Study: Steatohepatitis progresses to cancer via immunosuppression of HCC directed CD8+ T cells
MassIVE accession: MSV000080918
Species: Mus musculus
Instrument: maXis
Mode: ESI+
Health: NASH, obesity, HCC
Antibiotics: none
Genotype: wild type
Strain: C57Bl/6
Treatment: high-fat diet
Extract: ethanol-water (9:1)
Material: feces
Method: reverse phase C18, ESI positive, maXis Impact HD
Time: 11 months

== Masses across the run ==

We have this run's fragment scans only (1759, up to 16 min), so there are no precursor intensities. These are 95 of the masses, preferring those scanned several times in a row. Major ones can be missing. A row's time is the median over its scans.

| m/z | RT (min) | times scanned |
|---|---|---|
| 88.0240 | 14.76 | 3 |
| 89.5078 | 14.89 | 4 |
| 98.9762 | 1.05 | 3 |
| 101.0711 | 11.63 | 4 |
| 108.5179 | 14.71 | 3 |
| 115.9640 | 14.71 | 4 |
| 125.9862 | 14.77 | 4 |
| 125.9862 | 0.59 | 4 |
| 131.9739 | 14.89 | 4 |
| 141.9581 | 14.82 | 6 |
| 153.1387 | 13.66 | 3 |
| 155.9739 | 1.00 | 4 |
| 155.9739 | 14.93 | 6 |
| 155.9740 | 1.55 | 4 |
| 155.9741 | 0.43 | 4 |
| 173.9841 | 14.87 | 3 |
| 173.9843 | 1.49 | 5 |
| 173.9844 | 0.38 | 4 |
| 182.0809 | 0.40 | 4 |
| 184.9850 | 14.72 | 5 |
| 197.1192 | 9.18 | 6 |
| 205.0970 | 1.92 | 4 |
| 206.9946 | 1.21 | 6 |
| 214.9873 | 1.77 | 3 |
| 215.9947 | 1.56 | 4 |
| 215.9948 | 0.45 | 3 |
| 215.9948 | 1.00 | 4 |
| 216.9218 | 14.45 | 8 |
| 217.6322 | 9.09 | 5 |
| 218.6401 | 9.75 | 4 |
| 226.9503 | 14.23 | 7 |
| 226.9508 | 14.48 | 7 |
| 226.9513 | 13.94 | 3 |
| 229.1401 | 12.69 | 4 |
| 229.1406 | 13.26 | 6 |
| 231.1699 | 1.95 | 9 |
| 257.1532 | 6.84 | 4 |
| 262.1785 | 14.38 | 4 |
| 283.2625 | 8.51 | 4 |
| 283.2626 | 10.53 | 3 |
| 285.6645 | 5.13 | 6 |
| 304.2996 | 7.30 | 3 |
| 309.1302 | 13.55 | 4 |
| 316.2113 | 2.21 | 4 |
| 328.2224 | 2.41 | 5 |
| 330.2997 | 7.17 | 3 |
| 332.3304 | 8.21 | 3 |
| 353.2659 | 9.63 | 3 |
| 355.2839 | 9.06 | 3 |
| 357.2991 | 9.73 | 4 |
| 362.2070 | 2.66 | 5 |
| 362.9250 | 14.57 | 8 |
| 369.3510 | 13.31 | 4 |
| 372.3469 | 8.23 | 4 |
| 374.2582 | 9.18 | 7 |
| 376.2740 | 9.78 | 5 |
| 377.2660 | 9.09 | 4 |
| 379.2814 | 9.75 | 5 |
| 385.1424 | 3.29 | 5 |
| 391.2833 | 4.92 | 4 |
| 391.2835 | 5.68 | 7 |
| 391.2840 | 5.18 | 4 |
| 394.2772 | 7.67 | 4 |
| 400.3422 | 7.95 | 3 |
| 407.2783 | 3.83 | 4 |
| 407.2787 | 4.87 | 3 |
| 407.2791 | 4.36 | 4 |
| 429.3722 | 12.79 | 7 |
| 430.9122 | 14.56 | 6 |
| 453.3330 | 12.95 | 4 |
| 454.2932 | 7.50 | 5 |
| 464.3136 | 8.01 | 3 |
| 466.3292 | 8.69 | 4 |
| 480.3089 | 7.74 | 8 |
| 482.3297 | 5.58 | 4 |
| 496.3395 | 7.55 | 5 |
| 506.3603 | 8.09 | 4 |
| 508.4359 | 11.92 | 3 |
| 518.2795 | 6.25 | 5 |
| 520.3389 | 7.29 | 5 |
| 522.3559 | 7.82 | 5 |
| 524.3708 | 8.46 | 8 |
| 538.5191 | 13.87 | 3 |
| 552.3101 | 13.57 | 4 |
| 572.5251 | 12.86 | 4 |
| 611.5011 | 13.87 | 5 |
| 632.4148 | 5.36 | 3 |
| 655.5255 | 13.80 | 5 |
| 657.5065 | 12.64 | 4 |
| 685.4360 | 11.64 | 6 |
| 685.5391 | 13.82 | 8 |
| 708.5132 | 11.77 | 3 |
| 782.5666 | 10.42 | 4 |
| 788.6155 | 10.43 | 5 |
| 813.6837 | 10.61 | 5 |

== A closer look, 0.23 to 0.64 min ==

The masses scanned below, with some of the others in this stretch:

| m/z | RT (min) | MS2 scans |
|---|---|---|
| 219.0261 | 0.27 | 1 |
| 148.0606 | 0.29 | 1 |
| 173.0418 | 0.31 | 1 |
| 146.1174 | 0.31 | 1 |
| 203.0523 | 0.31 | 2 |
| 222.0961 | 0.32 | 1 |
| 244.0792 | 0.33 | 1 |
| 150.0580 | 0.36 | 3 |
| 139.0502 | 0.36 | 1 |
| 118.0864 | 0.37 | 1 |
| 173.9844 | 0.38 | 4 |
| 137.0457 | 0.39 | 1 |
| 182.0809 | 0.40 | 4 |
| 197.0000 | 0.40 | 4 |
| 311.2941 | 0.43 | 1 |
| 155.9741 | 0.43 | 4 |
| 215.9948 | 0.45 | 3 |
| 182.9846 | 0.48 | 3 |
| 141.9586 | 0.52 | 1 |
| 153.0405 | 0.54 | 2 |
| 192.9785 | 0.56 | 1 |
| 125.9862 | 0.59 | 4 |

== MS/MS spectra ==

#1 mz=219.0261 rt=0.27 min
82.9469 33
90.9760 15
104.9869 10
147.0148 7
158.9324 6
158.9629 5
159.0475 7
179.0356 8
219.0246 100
Reads as inorganic or metal-containing ion.

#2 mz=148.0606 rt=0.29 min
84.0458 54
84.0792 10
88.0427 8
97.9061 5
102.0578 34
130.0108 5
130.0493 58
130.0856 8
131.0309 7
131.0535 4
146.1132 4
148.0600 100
Composition C5H10NO4+; not identified further. A better scan would help confirm this.

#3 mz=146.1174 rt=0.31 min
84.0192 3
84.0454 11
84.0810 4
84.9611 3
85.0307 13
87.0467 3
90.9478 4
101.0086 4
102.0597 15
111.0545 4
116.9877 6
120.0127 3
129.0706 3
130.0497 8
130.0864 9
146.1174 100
Composition C7H16NO2+; not identified further.

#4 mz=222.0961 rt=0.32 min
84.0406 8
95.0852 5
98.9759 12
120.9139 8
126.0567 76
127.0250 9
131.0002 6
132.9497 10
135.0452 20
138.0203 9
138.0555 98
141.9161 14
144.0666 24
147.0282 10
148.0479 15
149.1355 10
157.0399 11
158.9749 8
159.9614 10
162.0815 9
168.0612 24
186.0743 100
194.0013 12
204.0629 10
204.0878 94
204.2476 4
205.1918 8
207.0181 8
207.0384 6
Composition C8H16NO6+; not identified further. A better scan would help confirm this.

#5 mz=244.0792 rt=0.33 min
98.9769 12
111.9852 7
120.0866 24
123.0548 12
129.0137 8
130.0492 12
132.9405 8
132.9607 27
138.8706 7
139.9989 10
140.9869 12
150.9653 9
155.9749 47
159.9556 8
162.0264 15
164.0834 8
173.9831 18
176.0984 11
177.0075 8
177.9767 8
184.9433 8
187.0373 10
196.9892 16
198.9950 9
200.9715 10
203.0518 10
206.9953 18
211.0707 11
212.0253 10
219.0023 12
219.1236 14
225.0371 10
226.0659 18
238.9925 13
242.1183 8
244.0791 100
Composition C8H15NNaO6+; not identified further. A better scan would help confirm this. Some main peaks are unassigned, so the spectrum may be mixed.

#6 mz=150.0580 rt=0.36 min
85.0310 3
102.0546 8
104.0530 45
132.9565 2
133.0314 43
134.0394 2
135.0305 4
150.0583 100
Likely Methionine, CSCCC(N)C(=O)O (C5H11NO2S, [M+H]+). Likely class: Carboxylic acids and derivatives.
Structure candidates for C5H11NO2S [M+H]+, most likely first:
  Methionine, CSCCC(N)C(=O)O, p=0.90
  none of these, p=0.10
Assigned peaks:
  m/z 150.0583 C5H12NO2S+ (precursor)
  m/z 133.0314 C5H9O2S+ loss of NH3
  m/z 104.0530 C4H10NS+ loss of CH2O2
  m/z 102.0546 C4H8NO2+ loss of CH4S

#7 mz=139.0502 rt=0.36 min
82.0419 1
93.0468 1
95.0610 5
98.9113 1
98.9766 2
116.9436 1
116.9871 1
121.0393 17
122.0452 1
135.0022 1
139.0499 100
Tentatively Urocanic acid, O=C(O)C=Cc1cnc[nH]1 (C6H6N2O2, [M+H]+). A better scan would help confirm this.
Structure candidates for C6H6N2O2 [M+H]+, most likely first:
  Urocanic acid, O=C(O)C=Cc1cnc[nH]1, p=0.61
  none of these, p=0.39
Assigned peaks:
  m/z 121.0393 C6H5N2O+ loss of H2O
  m/z 95.0610 C5H7N2+ loss of CO2

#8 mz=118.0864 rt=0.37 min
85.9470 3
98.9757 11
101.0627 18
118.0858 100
Ion formula probably C5H12NO2+.

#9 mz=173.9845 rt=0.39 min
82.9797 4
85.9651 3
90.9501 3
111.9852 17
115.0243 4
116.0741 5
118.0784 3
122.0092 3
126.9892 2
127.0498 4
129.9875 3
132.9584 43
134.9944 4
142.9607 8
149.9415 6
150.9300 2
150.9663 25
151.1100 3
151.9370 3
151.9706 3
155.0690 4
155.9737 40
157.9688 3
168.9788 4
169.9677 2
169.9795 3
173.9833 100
Reads as inorganic or metal-containing ion.

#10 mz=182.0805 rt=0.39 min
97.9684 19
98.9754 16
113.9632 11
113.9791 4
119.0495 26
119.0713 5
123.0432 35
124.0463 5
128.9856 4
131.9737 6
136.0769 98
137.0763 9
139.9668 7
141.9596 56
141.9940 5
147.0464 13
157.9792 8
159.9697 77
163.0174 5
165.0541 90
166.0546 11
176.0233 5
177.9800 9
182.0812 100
Composition C9H12NO3+; not identified further.

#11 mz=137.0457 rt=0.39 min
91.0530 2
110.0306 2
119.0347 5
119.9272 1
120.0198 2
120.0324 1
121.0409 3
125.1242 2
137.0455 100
Ion formula probably C5H5N4O+. A better scan would help confirm this.

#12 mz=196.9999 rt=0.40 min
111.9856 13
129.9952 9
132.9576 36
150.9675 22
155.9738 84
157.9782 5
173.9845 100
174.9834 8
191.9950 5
Reads as inorganic or metal-containing ion.

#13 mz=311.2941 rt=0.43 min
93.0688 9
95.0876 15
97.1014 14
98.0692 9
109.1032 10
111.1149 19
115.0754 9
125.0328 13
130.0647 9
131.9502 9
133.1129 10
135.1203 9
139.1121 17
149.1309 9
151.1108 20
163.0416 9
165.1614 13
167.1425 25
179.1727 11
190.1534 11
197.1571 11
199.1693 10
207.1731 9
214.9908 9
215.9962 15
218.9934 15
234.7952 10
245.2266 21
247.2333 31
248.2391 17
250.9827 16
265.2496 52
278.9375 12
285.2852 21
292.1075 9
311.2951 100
Ion formula probably C20H39O2+. Some main peaks are unassigned, so the spectrum may be mixed.

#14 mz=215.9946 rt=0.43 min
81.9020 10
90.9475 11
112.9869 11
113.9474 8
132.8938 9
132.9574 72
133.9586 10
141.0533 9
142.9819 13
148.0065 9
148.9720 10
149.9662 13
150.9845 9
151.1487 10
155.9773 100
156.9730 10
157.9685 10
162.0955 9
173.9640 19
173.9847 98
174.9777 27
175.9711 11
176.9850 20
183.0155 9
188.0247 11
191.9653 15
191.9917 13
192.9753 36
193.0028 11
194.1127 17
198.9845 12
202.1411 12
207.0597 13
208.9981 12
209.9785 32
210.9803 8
Reads as inorganic or metal-containing ion.

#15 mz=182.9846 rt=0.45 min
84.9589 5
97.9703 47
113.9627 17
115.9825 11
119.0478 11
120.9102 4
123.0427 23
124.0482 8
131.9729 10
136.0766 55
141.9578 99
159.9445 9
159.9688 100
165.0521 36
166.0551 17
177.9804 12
Reads as inorganic or metal-containing ion.

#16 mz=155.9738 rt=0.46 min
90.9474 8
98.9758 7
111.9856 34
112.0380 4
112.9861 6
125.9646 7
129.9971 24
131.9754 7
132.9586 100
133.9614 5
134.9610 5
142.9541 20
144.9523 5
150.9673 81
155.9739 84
Reads as inorganic or metal-containing ion.

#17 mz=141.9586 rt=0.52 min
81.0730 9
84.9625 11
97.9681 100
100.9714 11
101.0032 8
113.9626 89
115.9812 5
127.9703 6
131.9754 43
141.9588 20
Reads as inorganic or metal-containing ion.

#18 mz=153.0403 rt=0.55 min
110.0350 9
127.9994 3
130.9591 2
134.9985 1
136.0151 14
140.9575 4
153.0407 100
Tentatively Oxypurinol, O=c1nc2[nH][nH]cc-2c(=O)[nH]1 (C5H4N4O2, [M+H]+).

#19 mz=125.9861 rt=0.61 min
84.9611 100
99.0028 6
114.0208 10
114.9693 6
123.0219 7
Reads as inorganic or metal-containing ion.

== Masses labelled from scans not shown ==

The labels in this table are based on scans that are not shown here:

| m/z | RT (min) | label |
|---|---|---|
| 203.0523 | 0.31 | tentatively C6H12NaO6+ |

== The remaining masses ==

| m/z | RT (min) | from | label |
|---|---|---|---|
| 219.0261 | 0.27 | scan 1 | probably an inorganic or metal-containing ion |
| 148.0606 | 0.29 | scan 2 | probably C5H10NO4+ |
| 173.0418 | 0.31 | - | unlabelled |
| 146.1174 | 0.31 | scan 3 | probably C7H16NO2+ |
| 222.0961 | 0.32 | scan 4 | probably C8H16NO6+ |
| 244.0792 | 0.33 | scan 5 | probably C8H15NNaO6+ (the spectrum may be mixed) |
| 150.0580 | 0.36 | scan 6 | likely Methionine, C5H11NO2S [M+H]+ |
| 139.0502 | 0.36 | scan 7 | tentatively Urocanic acid, C6H6N2O2 [M+H]+ |
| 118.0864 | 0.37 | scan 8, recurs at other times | tentatively C5H12NO2+ (perhaps background, or a peak's tail) |
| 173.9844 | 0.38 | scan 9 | probably an inorganic or metal-containing ion |
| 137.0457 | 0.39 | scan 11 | tentatively C5H5N4O+ |
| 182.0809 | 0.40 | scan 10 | probably C9H12NO3+ |
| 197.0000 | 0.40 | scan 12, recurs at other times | probably an inorganic or metal-containing ion (perhaps background, or a peak's tail) |
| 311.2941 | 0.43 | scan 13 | tentatively C20H39O2+ (the spectrum may be mixed) |
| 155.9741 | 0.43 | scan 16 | probably an inorganic or metal-containing ion |
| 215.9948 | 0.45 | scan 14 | probably an inorganic or metal-containing ion |
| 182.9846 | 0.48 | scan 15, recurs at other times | probably an inorganic or metal-containing ion (perhaps background, or a peak's tail) |
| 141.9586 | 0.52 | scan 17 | probably an inorganic or metal-containing ion |
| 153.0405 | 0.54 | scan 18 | tentatively Oxypurinol, C5H4N4O2 [M+H]+ |
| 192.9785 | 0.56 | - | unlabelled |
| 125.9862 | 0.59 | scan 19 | probably an inorganic or metal-containing ion |